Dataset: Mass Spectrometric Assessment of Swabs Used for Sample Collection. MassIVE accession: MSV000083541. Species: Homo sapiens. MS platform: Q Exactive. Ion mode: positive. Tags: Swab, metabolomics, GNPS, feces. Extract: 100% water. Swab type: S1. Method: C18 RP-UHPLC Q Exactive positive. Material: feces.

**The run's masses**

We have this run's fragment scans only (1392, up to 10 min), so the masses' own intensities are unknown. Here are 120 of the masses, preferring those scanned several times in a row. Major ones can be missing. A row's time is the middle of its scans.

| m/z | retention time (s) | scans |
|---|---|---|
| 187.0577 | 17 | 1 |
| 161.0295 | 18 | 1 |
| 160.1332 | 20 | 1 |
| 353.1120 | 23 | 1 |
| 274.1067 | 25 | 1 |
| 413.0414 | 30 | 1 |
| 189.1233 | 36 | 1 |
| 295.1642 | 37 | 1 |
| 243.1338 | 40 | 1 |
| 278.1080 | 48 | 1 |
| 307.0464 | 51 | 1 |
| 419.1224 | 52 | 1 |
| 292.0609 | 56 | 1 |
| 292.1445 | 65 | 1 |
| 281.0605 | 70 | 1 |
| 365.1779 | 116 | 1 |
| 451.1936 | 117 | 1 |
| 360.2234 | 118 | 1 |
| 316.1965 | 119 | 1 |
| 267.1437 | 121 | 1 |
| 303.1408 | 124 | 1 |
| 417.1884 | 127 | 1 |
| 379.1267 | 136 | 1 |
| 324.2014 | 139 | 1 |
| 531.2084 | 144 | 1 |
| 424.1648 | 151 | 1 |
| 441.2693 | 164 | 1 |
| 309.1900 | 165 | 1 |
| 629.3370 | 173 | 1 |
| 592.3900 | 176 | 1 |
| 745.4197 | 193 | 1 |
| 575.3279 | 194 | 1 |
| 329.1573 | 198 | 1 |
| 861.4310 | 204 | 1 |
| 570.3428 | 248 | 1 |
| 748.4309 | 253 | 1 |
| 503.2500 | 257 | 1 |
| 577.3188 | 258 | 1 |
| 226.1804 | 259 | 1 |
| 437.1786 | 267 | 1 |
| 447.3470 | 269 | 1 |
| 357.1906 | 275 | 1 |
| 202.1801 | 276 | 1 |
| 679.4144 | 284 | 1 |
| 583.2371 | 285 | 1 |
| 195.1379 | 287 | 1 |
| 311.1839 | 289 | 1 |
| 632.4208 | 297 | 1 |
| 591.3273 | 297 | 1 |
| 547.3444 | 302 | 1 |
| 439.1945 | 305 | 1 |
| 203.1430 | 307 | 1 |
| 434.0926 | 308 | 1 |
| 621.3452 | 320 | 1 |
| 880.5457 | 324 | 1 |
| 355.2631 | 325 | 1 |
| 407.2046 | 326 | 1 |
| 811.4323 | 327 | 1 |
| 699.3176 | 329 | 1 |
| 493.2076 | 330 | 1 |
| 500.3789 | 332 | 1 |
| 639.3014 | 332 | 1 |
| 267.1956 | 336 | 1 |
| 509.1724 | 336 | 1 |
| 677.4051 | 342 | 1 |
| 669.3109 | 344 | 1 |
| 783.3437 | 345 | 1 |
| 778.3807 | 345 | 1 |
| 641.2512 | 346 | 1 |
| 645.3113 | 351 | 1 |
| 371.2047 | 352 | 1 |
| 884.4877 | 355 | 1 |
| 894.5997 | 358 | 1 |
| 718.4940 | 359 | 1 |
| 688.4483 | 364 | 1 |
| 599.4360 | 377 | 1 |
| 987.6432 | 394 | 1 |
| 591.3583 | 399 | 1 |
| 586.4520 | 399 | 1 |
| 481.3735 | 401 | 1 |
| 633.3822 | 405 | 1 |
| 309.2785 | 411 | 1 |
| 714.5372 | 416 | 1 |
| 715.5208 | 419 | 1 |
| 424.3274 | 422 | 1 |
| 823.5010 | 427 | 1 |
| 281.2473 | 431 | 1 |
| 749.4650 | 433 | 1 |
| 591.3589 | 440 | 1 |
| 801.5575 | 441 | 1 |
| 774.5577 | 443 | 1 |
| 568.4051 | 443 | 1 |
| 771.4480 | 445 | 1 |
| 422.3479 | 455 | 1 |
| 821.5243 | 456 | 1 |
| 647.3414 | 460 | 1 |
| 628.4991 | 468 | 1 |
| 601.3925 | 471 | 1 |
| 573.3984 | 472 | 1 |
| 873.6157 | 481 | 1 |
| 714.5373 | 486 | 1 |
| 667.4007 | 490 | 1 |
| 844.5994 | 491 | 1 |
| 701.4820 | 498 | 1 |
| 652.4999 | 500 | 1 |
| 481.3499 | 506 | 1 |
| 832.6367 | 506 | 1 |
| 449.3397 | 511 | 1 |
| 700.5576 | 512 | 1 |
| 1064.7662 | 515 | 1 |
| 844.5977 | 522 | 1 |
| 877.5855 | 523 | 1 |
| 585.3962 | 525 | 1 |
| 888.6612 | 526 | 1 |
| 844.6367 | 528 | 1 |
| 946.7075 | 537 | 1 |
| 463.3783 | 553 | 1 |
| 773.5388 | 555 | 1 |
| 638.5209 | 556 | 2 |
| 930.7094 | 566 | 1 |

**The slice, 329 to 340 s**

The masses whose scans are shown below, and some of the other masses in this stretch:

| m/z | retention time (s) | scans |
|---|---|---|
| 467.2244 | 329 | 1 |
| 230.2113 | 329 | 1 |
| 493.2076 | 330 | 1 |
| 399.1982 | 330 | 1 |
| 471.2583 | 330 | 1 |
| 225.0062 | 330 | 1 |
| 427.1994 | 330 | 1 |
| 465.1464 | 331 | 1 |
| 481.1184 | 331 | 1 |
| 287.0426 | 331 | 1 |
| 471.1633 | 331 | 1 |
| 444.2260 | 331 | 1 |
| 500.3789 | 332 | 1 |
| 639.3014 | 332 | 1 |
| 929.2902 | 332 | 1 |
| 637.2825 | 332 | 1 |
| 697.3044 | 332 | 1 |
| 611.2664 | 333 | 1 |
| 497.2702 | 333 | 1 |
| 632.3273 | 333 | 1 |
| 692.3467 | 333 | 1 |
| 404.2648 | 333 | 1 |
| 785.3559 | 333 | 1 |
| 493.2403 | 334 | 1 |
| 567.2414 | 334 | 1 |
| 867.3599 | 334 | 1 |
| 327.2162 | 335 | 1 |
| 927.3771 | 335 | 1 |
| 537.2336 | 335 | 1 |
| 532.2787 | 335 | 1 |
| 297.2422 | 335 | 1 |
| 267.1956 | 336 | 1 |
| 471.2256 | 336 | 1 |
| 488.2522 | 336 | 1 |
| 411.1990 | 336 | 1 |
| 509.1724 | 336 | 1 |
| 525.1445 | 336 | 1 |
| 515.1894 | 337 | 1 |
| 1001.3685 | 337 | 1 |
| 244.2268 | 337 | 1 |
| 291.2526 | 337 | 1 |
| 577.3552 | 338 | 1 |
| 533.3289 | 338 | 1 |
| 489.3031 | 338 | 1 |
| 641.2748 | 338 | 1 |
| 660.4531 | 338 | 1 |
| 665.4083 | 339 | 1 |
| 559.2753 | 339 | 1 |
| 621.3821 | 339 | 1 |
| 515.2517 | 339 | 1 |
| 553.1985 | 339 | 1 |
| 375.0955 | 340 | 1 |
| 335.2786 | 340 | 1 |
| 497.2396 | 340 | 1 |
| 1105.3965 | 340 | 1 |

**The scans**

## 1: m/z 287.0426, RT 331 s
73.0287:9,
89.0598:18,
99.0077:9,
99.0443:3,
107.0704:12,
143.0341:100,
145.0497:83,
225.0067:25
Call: Ion C8H15O9S+, likely [M+H]+ of C8H14O9S; structure open.
Peak assignments: 225.0067 C6H9O7S+ | 145.0497 C6H9O4+ | 143.0341 C6H7O4+ | 107.0704 C4H11O3+ | 99.0077 C4H3O3+ | 89.0598 C4H9O2+ | 73.0287 C3H5O2+
Possible structures for C8H14O9S [M+H]+ (probability): 0.34 4-[2-(2-hydroxyethoxy)ethoxy]-4-oxo-3-sulfobutanoic acid, O=C(O)CC(C(=O)OCCOCCO)S(=O)(=O)O | 0.22 4-[2-(2-hydroxyethoxy)ethoxy]-4-oxo-2-sulfobutanoic acid, O=C(CC(C(=O)O)S(=O)(=O)O)OCCOCCO | 0.44 other

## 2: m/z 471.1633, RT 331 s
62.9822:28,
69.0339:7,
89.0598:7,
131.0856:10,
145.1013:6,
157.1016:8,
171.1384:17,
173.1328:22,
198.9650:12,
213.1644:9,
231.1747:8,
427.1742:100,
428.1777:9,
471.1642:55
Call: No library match. Formula candidates: C25H27O9+, score 0.11. Precursor loses CO2 to 427.1742. Fragments with one fitting formula: 173.1328 C13H17+, 171.1384 C10H19O2+, 157.1016 C12H13+, 145.1013 C11H13+, 131.0856 C10H11+, 89.0598 C4H9O2+, 69.0339 C4H5O+.

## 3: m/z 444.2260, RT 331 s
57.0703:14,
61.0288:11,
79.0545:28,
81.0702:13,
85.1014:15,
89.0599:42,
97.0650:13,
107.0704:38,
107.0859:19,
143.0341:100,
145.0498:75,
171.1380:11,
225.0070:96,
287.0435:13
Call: Ion C18H38NO9S+, likely [M+NH4]+ of C18H34O9S; structure open.
Peak assignments: 287.0435 C8H15O9S+ | 225.0070 C6H9O7S+ | 171.1380 C10H19O2+ | 145.0498 C6H9O4+ | 143.0341 C6H7O4+ | 107.0859 C8H11+ | 107.0704 C4H11O3+ | 97.0650 C6H9O+ | 89.0599 C4H9O2+ | 85.1014 C6H13+ | 81.0702 C6H9+ | 79.0545 C6H7+ | 61.0288 C2H5O2+ | 57.0703 C4H9+

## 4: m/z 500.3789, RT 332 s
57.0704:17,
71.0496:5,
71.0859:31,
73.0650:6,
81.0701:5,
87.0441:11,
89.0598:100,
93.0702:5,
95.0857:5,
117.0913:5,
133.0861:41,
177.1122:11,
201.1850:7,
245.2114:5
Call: Tentatively CCCCCCCCOCCOCCOCCOCCOCCOCCOCCOCCO or a related isomer (C24H50O9, [M+NH4]+). Likely class: Organooxygen compounds.
Peak assignments: 245.2114 C14H29O3+ | 201.1850 C12H25O2+ | 117.0913 C6H13O2+ | 95.0857 C7H11+ | 93.0702 C7H9+ | 89.0598 C4H9O2+ | 87.0441 C4H7O2+ | 81.0701 C6H9+ | 73.0650 C4H9O+ | 71.0859 C5H11+ | 71.0496 C4H7O+ | 57.0704 C4H9+
Possible structures for C24H50O9 [M+NH4]+ (probability): 0.41 CCCCCCCCOCCOCCOCCOCCOCCOCCOCCOCCO | 0.59 other

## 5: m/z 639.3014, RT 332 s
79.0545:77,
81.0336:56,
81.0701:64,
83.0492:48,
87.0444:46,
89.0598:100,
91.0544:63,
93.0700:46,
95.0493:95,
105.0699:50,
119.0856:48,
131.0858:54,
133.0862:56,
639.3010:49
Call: Tentative composition C30H48NaO13+. Another ion of the same compound would help confirm this.
Peak assignments: 639.3010 C30H48NaO13+ (precursor) | 131.0858 C10H11+ | 119.0856 C9H11+ | 105.0699 C8H9+ | 95.0493 C6H7O+ | 93.0700 C7H9+ | 91.0544 C7H7+ | 89.0598 C4H9O2+ | 87.0444 C4H7O2+ | 83.0492 C5H7O+ | 81.0701 C6H9+ | 81.0336 C5H5O+ | 79.0545 C6H7+

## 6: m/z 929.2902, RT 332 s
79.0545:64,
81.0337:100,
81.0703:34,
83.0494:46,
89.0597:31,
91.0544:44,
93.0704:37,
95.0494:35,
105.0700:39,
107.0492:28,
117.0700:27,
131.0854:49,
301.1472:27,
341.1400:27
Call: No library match. No formula scored well. Fragments with one fitting formula: 131.0854 C10H11+, 117.0700 C9H9+, 107.0492 C7H7O+, 105.0700 C8H9+, 95.0494 C6H7O+, 93.0704 C7H9+, 91.0544 C7H7+, 89.0597 C4H9O2+, 83.0494 C5H7O+, 81.0703 C6H9+, 81.0337 C5H5O+, 79.0545 C6H7+. Commonly read as 91.0544 (benzyl or tropylium), 89.0597 (polyethylene glycol unit), though other structures fit.

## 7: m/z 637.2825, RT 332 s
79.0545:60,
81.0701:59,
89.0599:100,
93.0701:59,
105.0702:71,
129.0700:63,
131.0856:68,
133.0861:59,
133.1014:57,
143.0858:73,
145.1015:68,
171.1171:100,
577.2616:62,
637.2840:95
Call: Tentative composition C30H46NaO13+.
Peak assignments: 637.2840 C30H46NaO13+ (precursor) | 577.2616 C28H42NaO11+ | 171.1171 C13H15+ | 145.1015 C11H13+ | 143.0858 C11H11+ | 131.0856 C10H11+ | 129.0700 C10H9+ | 105.0702 C8H9+ | 93.0701 C7H9+ | 89.0599 C4H9O2+ | 81.0701 C6H9+ | 79.0545 C6H7+

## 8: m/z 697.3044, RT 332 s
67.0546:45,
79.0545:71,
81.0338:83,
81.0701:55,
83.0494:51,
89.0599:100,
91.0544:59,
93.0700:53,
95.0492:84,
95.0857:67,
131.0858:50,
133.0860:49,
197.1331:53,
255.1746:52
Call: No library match. Formula candidates: C34H49O15+, score 0.26; C27H54O18P+, score 0.25; C32H50NaO15+, score 0.14. Fragments with one fitting formula: 131.0858 C10H11+, 95.0857 C7H11+, 95.0492 C6H7O+, 93.0700 C7H9+, 91.0544 C7H7+, 89.0599 C4H9O2+, 83.0494 C5H7O+, 81.0701 C6H9+, 81.0338 C5H5O+, 79.0545 C6H7+, 67.0546 C5H7+. Commonly read as 91.0544 (benzyl or tropylium), 89.0599 (polyethylene glycol unit), though other structures fit.

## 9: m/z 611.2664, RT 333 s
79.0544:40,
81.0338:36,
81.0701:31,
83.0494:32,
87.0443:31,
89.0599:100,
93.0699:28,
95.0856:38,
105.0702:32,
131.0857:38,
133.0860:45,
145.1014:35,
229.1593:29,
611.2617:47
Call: Tentative composition C28H44NaO13+.
Peak assignments: 611.2617 C28H44NaO13+ (precursor) | 229.1593 C16H21O+ | 145.1014 C11H13+ | 131.0857 C10H11+ | 105.0702 C8H9+ | 95.0856 C7H11+ | 93.0699 C7H9+ | 89.0599 C4H9O2+ | 87.0443 C4H7O2+ | 83.0494 C5H7O+ | 81.0701 C6H9+ | 81.0338 C5H5O+ | 79.0544 C6H7+

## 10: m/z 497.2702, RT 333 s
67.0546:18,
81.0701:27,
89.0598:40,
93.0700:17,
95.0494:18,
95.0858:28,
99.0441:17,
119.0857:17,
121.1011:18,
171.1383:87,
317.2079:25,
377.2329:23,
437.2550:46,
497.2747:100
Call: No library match. No formula scored well. Precursor loses C6H12O6 to 317.2079. Fragments with one fitting formula: 171.1383 C10H19O2+, 121.1011 C9H13+, 119.0857 C9H11+, 99.0441 C5H7O2+, 95.0858 C7H11+, 95.0494 C6H7O+, 93.0700 C7H9+, 89.0598 C4H9O2+, 81.0701 C6H9+, 67.0546 C5H7+. Commonly read as 89.0598 (polyethylene glycol unit), though other structures fit.

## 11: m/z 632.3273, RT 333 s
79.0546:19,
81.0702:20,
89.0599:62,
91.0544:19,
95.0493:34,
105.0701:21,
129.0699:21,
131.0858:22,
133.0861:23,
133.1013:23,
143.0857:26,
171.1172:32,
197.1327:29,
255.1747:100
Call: Ion C30H50NO13+, likely [M+NH4]+ of C30H46O13; structure open.
Peak assignments: 255.1747 C18H23O+ | 197.1327 C15H17+ | 171.1172 C13H15+ | 143.0857 C11H11+ | 131.0858 C10H11+ | 129.0699 C10H9+ | 105.0701 C8H9+ | 95.0493 C6H7O+ | 91.0544 C7H7+ | 89.0599 C4H9O2+ | 81.0702 C6H9+ | 79.0546 C6H7+

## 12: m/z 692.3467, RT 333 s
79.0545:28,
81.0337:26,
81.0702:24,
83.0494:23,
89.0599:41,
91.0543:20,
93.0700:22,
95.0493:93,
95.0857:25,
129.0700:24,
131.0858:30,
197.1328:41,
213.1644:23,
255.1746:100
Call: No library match. Formula candidates: C30H55NNaO15+, score 0.33. Fragments with one fitting formula: 131.0858 C10H11+, 129.0700 C10H9+, 95.0857 C7H11+, 95.0493 C6H7O+, 93.0700 C7H9+, 91.0543 C7H7+, 89.0599 C4H9O2+, 83.0494 C5H7O+, 81.0702 C6H9+, 81.0337 C5H5O+, 79.0545 C6H7+. Commonly read as 91.0543 (benzyl or tropylium), 89.0599 (polyethylene glycol unit), though other structures fit.

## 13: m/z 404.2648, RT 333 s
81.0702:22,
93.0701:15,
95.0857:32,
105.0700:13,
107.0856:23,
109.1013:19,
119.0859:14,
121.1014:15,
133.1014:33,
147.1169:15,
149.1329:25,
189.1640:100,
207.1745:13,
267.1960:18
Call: Ion C20H38NO7+, likely [M+NH4]+ of C20H34O7; structure open.
Peak assignments: 267.1960 C16H27O3+ | 207.1745 C14H23O+ | 189.1640 C14H21+ | 149.1329 C11H17+ | 147.1169 C11H15+ | 121.1014 C9H13+ | 119.0859 C9H11+ | 109.1013 C8H13+ | 107.0856 C8H11+ | 105.0700 C8H9+ | 95.0857 C7H11+ | 93.0701 C7H9+ | 81.0702 C6H9+

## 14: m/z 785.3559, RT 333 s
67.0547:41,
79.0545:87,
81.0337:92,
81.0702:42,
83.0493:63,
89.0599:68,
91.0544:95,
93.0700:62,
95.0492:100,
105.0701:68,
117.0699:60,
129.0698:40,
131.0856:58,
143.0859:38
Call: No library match. No formula scored well. Fragments with one fitting formula: 143.0859 C11H11+, 131.0856 C10H11+, 129.0698 C10H9+, 117.0699 C9H9+, 105.0701 C8H9+, 95.0492 C6H7O+, 93.0700 C7H9+, 91.0544 C7H7+, 89.0599 C4H9O2+, 83.0493 C5H7O+, 81.0702 C6H9+, 81.0337 C5H5O+, 79.0545 C6H7+, 67.0547 C5H7+. Commonly read as 91.0544 (benzyl or tropylium), 89.0599 (polyethylene glycol unit), though other structures fit.

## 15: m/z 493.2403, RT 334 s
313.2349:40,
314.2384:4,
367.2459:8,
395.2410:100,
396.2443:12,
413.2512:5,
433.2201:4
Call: Ion C24H38NaO9+, likely [M+Na]+ of C24H38O9; structure open. This scan alone may not settle the call.
Peak assignments: 395.2410 C20H36NaO6+ | 313.2349 C16H34NaO4+

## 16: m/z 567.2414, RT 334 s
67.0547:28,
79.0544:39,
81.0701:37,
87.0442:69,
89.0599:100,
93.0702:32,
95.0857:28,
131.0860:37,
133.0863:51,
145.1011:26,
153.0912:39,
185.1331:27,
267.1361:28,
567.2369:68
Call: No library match. Formula candidates: C26H40NaO12+, score 0.28. Fragments with one fitting formula: 145.1011 C11H13+, 131.0860 C10H11+, 95.0857 C7H11+, 93.0702 C7H9+, 89.0599 C4H9O2+, 87.0442 C4H7O2+, 81.0701 C6H9+, 79.0544 C6H7+, 67.0547 C5H7+. Commonly read as 89.0599 (polyethylene glycol unit), though other structures fit.

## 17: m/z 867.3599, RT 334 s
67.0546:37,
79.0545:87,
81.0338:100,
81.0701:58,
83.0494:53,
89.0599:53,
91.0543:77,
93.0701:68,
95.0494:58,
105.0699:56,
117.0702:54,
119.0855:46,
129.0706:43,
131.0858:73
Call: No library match. No formula scored well. Fragments with one fitting formula: 131.0858 C10H11+, 129.0706 C10H9+, 119.0855 C9H11+, 117.0702 C9H9+, 105.0699 C8H9+, 95.0494 C6H7O+, 93.0701 C7H9+, 91.0543 C7H7+, 89.0599 C4H9O2+, 83.0494 C5H7O+, 81.0701 C6H9+, 81.0338 C5H5O+, 79.0545 C6H7+, 67.0546 C5H7+. Commonly read as 91.0543 (benzyl or tropylium), 89.0599 (polyethylene glycol unit), though other structures fit.

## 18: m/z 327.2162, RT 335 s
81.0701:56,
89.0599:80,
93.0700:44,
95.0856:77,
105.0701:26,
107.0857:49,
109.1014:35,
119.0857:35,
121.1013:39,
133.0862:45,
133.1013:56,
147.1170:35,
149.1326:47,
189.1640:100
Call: Ion C18H31O5+, likely [M+H]+ of C18H30O5; structure open. Likely class: Prenol lipids.
Peak assignments: 189.1640 C14H21+ | 149.1326 C11H17+ | 147.1170 C11H15+ | 121.1013 C9H13+ | 119.0857 C9H11+ | 109.1014 C8H13+ | 107.0857 C8H11+ | 105.0701 C8H9+ | 95.0856 C7H11+ | 93.0700 C7H9+ | 81.0701 C6H9+

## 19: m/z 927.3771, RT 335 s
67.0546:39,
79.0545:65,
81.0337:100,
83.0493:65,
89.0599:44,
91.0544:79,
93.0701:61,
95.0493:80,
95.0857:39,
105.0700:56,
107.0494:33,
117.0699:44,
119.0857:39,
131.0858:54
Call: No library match. No formula scored well. Fragments with one fitting formula: 131.0858 C10H11+, 119.0857 C9H11+, 117.0699 C9H9+, 107.0494 C7H7O+, 105.0700 C8H9+, 95.0857 C7H11+, 95.0493 C6H7O+, 93.0701 C7H9+, 91.0544 C7H7+, 89.0599 C4H9O2+, 83.0493 C5H7O+, 81.0337 C5H5O+, 79.0545 C6H7+, 67.0546 C5H7+. Commonly read as 91.0544 (benzyl or tropylium), 89.0599 (polyethylene glycol unit), though other structures fit.

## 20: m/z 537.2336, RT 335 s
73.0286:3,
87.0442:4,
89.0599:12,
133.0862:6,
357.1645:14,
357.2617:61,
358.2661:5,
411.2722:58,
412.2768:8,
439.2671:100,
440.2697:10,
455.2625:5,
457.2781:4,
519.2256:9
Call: Ion C22H42NaO11S+, likely [M+Na]+ of C22H42O11S; structure open. Likely class: Fatty Acyls.
Peak assignments: 519.2256 C22H40NaO10S+ | 455.2625 C22H40NaO8+ | 439.2671 C22H40NaO7+ | 411.2722 C21H40NaO6+ | 357.2617 C18H38NaO5+ | 89.0599 C4H9O2+
Possible structures for C22H42O11S [M+Na]+ (probability): 0.10 CCCCCCCCCCOCCOCCOCCOCCOC(=O)CC(C(=O)O)S(=O)(=O)O (in silico) | 0.06 CCCCCCCCCCOCCOCCOCCOCCOC(=O)C(CC(=O)O)S(=O)(=O)O (in silico) | 0.04 O=C(CC(C(=O)O)S(=O)(=O)O)OCCCCCCCCCCCCOCCOCCOCCO | 0.80 other

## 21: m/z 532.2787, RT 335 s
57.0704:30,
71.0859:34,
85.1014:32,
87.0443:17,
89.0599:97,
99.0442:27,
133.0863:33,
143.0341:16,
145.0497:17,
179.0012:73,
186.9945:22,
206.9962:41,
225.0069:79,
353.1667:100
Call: Appears at about the same time as scan 20, and together they fit one molecule, C22H42O11S, as [M+Na]+ there and [M+NH4]+ here. The ion is then C22H46NO11S+.
Peak assignments: 225.0069 C6H9O7S+ | 206.9962 C6H7O6S+ | 186.9945 C6H5NO4S+• | 179.0012 C5H7O5S+ | 145.0497 C6H9O4+ | 143.0341 C6H7O4+ | 99.0442 C5H7O2+ | 89.0599 C4H9O2+ | 87.0443 C4H7O2+ | 85.1014 C6H13+ | 71.0859 C5H11+ | 57.0704 C4H9+

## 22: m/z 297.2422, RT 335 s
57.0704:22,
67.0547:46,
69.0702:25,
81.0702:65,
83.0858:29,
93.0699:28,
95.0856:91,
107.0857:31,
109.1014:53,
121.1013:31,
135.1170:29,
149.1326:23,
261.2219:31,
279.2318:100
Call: The ion is C18H33O3+.
Peak assignments: 279.2318 C18H31O2+ | 261.2219 C18H29O+ | 149.1326 C11H17+ | 135.1170 C10H15+ | 121.1013 C9H13+ | 109.1014 C8H13+ | 107.0857 C8H11+ | 95.0856 C7H11+ | 93.0699 C7H9+ | 83.0858 C6H11+ | 81.0702 C6H9+ | 69.0702 C5H9+ | 67.0547 C5H7+ | 57.0704 C4H9+

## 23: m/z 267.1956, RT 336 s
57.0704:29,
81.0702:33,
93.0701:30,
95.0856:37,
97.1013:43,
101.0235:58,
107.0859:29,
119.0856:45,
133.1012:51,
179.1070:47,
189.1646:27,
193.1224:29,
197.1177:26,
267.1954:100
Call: The ion is C16H27O3+.
Peak assignments: 267.1954 C16H27O3+ (precursor) | 197.1177 C11H17O3+ | 193.1224 C12H17O2+ | 189.1646 C14H21+ | 179.1070 C11H15O2+ | 119.0856 C9H11+ | 107.0859 C8H11+ | 101.0235 C4H5O3+ | 97.1013 C7H13+ | 95.0856 C7H11+ | 93.0701 C7H9+ | 81.0702 C6H9+ | 57.0704 C4H9+

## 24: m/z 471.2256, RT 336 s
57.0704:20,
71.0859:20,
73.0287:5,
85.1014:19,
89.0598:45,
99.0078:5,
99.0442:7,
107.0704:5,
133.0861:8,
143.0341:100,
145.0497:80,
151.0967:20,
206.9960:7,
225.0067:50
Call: The ion is C20H39O10S+. Likely class: Fatty Acyls.
Peak assignments: 225.0067 C6H9O7S+ | 206.9960 C6H7O6S+ | 151.0967 C6H15O4+ | 145.0497 C6H9O4+ | 143.0341 C6H7O4+ | 107.0704 C4H11O3+ | 99.0442 C5H7O2+ | 99.0078 C4H3O3+ | 89.0598 C4H9O2+ | 85.1014 C6H13+ | 73.0287 C3H5O2+ | 71.0859 C5H11+ | 57.0704 C4H9+

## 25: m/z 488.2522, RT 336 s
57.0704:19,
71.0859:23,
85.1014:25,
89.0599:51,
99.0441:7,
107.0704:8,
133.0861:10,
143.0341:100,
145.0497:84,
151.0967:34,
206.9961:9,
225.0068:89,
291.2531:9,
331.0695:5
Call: Ion C20H42NO10S+, likely [M+NH4]+ of C20H38O10S; structure open. Likely class: Fatty Acyls.
Peak assignments: 331.0695 C10H19O10S+ | 291.2531 C16H35O4+ | 225.0068 C6H9O7S+ | 206.9961 C6H7O6S+ | 151.0967 C6H15O4+ | 145.0497 C6H9O4+ | 143.0341 C6H7O4+ | 107.0704 C4H11O3+ | 99.0441 C5H7O2+ | 89.0599 C4H9O2+ | 85.1014 C6H13+ | 71.0859 C5H11+ | 57.0704 C4H9+
Possible structures for C20H38O10S [M+NH4]+ (probability): 0.08 CCCCCCCCCCOCCOCCOCCOC(=O)CC(C(=O)O)S(=O)(=O)O (in silico) | 0.06 CCCCCCCCCCOCCOCCOCCOC(=O)C(CC(=O)O)S(=O)(=O)O (in silico) | 0.86 other

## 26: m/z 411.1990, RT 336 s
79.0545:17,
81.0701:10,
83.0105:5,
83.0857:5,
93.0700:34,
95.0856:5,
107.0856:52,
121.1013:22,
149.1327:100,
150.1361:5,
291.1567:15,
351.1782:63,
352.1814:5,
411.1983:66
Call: Ion C19H32NaO8+, likely [M+Na]+ of C19H32O8; structure open. Likely class: Carboxylic acids and derivatives.
Peak assignments: 411.1983 C19H32NaO8+ (precursor) | 351.1782 C17H28NaO6+ | 291.1567 C15H24NaO4+ | 149.1327 C11H17+ | 121.1013 C9H13+ | 107.0856 C8H11+ | 95.0856 C7H11+ | 93.0700 C7H9+ | 83.0857 C6H11+ | 83.0105 C2H4NaO2+ | 81.0701 C6H9+ | 79.0545 C6H7+

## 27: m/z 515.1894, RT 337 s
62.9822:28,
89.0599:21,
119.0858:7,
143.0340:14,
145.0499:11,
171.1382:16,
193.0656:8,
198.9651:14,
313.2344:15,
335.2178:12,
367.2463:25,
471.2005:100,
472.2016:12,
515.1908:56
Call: Elutes with scan 25, and the two masses fit one molecule, C20H38O10S, as [M+NH4]+ there and [M+2Na-H]+ here. Without that clue: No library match. No formula scored well. Precursor loses CO2 to 471.2005. Fragments with one fitting formula: 171.1382 C10H19O2+, 145.0499 C6H9O4+, 143.0340 C6H7O4+, 119.0858 C9H11+, 89.0599 C4H9O2+. Commonly read as 89.0599 (polyethylene glycol unit), though other structures fit.

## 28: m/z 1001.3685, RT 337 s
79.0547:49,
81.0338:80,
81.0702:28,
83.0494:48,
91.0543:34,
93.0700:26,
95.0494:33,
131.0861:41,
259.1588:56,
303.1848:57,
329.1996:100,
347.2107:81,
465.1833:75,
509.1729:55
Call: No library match. No formula scored well. Fragments with one fitting formula: 131.0861 C10H11+, 95.0494 C6H7O+, 93.0700 C7H9+, 91.0543 C7H7+, 83.0494 C5H7O+, 81.0702 C6H9+, 81.0338 C5H5O+, 79.0547 C6H7+. Commonly read as 91.0543 (benzyl or tropylium), though other structures fit.

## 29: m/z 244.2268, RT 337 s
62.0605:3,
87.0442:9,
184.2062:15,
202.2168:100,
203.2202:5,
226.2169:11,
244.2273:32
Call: Ion C14H30NO2+, likely [M+H]+ of C14H29NO2; structure open. Likely class: Carboxylic acids and derivatives.
Peak assignments: 244.2273 C14H30NO2+ (precursor) | 226.2169 C14H28NO+ | 202.2168 C12H28NO+ | 184.2062 C12H26N+ | 87.0442 C4H7O2+
Possible structures for C14H29NO2 [M+H]+ (probability): 0.21 CCCCCCCCCCN(CCO)C(C)=O (in silico) | 0.79 other

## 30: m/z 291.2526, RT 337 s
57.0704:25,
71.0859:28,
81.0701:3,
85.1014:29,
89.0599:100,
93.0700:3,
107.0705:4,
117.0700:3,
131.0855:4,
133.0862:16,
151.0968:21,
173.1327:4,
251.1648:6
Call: Tentatively 2-[2-(2-decoxyethoxy)ethoxy]ethanol, CCCCCCCCCCOCCOCCOCCO or a related isomer (C16H34O4, [M+H]+). Likely class: Organooxygen compounds.
Peak assignments: 151.0968 C6H15O4+ | 107.0705 C4H11O3+ | 85.1014 C6H13+ | 71.0859 C5H11+ | 57.0704 C4H9+
Possible structures for C16H34O4 [M+H]+ (probability): 0.32 2-[2-(2-decoxyethoxy)ethoxy]ethanol, CCCCCCCCCCOCCOCCOCCO | 0.04 2-[2-(2-decan-2-yloxyethoxy)ethoxy]ethanol, CCCCCCCCC(C)OCCOCCOCCO | 0.64 other

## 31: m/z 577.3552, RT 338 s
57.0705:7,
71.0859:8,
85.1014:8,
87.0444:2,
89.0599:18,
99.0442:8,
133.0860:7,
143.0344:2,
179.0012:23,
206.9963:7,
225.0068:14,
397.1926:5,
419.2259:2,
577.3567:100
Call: Ion C27H54NaO11+, likely [M+Na]+ of C27H54O11; structure open. Another ion of the same compound would help confirm this.
Peak assignments: 577.3567 C27H54NaO11+ (precursor) | 419.2259 C18H36NaO9+ | 143.0344 C6H7O4+ | 99.0442 C5H7O2+ | 89.0599 C4H9O2+ | 87.0444 C4H7O2+ | 85.1014 C6H13+ | 71.0859 C5H11+ | 57.0705 C4H9+

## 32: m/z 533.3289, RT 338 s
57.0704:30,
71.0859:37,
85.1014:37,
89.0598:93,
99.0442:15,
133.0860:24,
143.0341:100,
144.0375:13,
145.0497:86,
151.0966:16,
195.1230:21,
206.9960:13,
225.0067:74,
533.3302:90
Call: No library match. No formula scored well. Fragments with one fitting formula: 151.0966 C6H15O4+, 145.0497 C6H9O4+, 143.0341 C6H7O4+, 99.0442 C5H7O2+, 89.0598 C4H9O2+, 85.1014 C6H13+, 71.0859 C5H11+, 57.0704 C4H9+. Commonly read as 89.0598 (polyethylene glycol unit), though other structures fit.

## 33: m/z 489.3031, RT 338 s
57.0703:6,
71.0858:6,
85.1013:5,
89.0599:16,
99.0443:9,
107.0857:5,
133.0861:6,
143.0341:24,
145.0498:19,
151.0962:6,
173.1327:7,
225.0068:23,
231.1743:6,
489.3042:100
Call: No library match. No formula scored well. Fragments with one fitting formula: 173.1327 C13H17+, 145.0498 C6H9O4+, 143.0341 C6H7O4+, 107.0857 C8H11+, 99.0443 C5H7O2+, 89.0599 C4H9O2+, 85.1013 C6H13+, 71.0858 C5H11+, 57.0703 C4H9+. Commonly read as 89.0599 (polyethylene glycol unit), though other structures fit.

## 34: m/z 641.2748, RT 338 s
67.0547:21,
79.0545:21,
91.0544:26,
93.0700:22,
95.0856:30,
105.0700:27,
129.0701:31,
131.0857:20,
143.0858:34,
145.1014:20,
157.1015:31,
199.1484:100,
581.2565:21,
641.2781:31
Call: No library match. Formula candidates: C38H41O9+, score 0.64; C26H45N2O16+, score 0.25. If right, neutral C38H40O9, [M+H]+. Under C38H41O9+: assigned product ions: 199.1484 C15H19+, 157.1015 C12H13+, 145.1014 C11H13+, 143.0858 C11H11+, 131.0857 C10H11+, 129.0701 C10H9+, 105.0700 C8H9+, 95.0856 C7H11+, 93.0700 C7H9+, 91.0544 C7H7+, 79.0545 C6H7+, 67.0547 C5H7+.

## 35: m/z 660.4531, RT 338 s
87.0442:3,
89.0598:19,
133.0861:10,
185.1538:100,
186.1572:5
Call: [M+NH4]+ of C31H62O13, probably CCCCCCCCC(=O)OCCOCCOCCOCCOCCOCCOCCOCCOCCOCCOCCO. Likely class: Fatty Acyls.
Peak assignments: 185.1538 C11H21O2+ from *CCOC(=O)CCCCCCCC | 89.0598 C4H9O2+ from *CCOCCO
Possible structures for C31H62O13 [M+NH4]+ (probability): 0.72 CCCCCCCCC(=O)OCCOCCOCCOCCOCCOCCOCCOCCOCCOCCOCCO | 0.28 other

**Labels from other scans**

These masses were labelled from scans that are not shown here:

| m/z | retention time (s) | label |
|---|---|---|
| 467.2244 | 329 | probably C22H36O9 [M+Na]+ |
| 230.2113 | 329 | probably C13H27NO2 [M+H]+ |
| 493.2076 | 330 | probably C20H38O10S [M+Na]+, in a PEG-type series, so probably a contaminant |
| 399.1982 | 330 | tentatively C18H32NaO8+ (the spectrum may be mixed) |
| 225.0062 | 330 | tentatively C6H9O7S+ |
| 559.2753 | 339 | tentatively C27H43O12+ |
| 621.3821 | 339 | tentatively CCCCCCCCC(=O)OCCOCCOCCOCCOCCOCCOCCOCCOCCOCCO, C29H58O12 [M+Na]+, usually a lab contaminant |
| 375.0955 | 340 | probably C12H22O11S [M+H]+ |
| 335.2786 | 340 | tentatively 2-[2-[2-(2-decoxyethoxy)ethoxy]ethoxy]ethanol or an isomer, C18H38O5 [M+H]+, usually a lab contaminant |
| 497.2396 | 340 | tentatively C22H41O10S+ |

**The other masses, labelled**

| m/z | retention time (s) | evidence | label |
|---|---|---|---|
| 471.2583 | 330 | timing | probably [M+H]+ of the molecule that gives 493.2403 (C24H38O9) |
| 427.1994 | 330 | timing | probably [M+H]+ of the molecule that gives 444.2260 (C18H34O9S), in a PEG-type series, so probably a contaminant |
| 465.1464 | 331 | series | likely an ethoxylated polymer, in a series with steps of C2H4O |
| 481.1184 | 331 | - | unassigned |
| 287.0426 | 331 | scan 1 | probably C8H14O9S [M+H]+ |
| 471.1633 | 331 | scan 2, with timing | probably [M+2Na-H]+ of the molecule that gives 444.2260 (C18H34O9S), in a PEG-type series, so probably a contaminant |
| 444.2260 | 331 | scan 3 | probably C18H34O9S [M+NH4]+, in a PEG-type series, so probably a contaminant |
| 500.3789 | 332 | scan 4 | tentatively CCCCCCCCOCCOCCOCCOCCOCCOCCOCCOCCO or an isomer, C24H50O9 [M+NH4]+, usually a lab contaminant |
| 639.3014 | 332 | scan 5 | tentatively C30H48NaO13+ |
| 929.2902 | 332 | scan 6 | unassigned |
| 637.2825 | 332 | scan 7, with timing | probably [M+Na]+ of the molecule that gives 632.3273 (C30H46O13) |
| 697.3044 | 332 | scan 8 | unassigned |
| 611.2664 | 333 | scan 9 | tentatively C28H44NaO13+ |
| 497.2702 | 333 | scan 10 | unassigned |
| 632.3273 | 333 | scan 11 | probably C30H46O13 [M+NH4]+ |
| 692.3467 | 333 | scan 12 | unassigned |
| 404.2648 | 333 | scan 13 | probably C20H34O7 [M+NH4]+ |
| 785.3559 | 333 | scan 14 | unassigned |
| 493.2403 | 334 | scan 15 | probably C24H38O9 [M+Na]+ |
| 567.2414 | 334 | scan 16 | unassigned |
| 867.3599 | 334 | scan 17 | unassigned |
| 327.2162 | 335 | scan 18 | probably C18H30O5 [M+H]+ |
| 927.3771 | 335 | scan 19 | unassigned |
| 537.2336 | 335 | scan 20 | probably C22H42O11S [M+Na]+, in a PEG-type series, so probably a contaminant |
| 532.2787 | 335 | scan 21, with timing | probably [M+NH4]+ of the molecule that gives 537.2336 (C22H42O11S), in a PEG-type series, so probably a contaminant |
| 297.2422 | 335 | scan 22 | C18H33O3+ |
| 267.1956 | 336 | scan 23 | C16H27O3+ |
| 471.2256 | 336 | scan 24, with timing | probably [M+H]+ of the molecule that gives 488.2522 (C20H38O10S), in a PEG-type series, so probably a contaminant |
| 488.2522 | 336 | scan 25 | probably C20H38O10S [M+NH4]+, in a PEG-type series, so probably a contaminant |
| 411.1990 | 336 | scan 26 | probably C19H32O8 [M+Na]+ |
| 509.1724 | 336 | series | likely an ethoxylated polymer, in a series with steps of C2H4O |
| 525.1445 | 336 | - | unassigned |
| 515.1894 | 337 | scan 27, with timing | probably [M+2Na-H]+ of the molecule that gives 488.2522 (C20H38O10S), in a PEG-type series, so probably a contaminant |
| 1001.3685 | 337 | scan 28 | unassigned |
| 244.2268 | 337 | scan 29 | probably C14H29NO2 [M+H]+ |
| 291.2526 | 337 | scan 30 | tentatively 2-[2-(2-decoxyethoxy)ethoxy]ethanol or an isomer, C16H34O4 [M+H]+, usually a lab contaminant |
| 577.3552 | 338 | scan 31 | probably C27H54O11 [M+Na]+, in a PEG-type series, so probably a contaminant |
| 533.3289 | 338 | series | likely an ethoxylated polymer, in a series with steps of C2H4O |
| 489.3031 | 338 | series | likely an ethoxylated polymer, in a series with steps of C2H4O |
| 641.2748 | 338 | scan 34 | unassigned |
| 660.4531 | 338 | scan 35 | likely CCCCCCCCC(=O)OCCOCCOCCOCCOCCOCCOCCOCCOCCOCCOCCO, C31H62O13 [M+NH4]+, usually a lab contaminant |
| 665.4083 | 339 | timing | probably [M+Na]+ of the molecule that gives 660.4531 (C31H62O13), usually a lab contaminant |
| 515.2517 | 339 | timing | probably [M+H]+ of the molecule that gives 537.2336 (C22H42O11S), in a PEG-type series, so probably a contaminant |
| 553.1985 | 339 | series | likely an ethoxylated polymer, in a series with steps of C2H4O |
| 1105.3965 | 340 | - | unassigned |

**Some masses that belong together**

- At 331 s, 3 masses probably come from one molecule, C18H34O9S, in a PEG-type series, so probably a contaminant: 444.2260 [M+NH4]+, 427.1994 [M+H]+ and 471.1633 [M+2Na-H]+.
- At 333 s, 2 masses probably come from one molecule, C30H46O13: 632.3273 [M+NH4]+ and 637.2825 [M+Na]+.
- At 334 s, 2 masses probably come from one molecule, C24H38O9: 493.2403 [M+Na]+ and 471.2583 [M+H]+.
- At 335 s, 3 masses probably come from one molecule, C22H42O11S, in a PEG-type series, so probably a contaminant: 537.2336 [M+Na]+, 515.2517 [M+H]+ and 532.2787 [M+NH4]+.
- At 336 s, 3 masses probably come from one molecule, C20H38O10S, in a PEG-type series, so probably a contaminant: 488.2522 [M+NH4]+, 471.2256 [M+H]+ and 515.1894 [M+2Na-H]+.
- At 338 s, 2 masses probably come from one molecule, likely CCCCCCCCC(=O)OCCOCCOCCOCCOCCOCCOCCOCCOCCOCCOCCO (C31H62O13), usually a lab contaminant: 660.4531 [M+NH4]+ and 665.4083 [M+Na]+.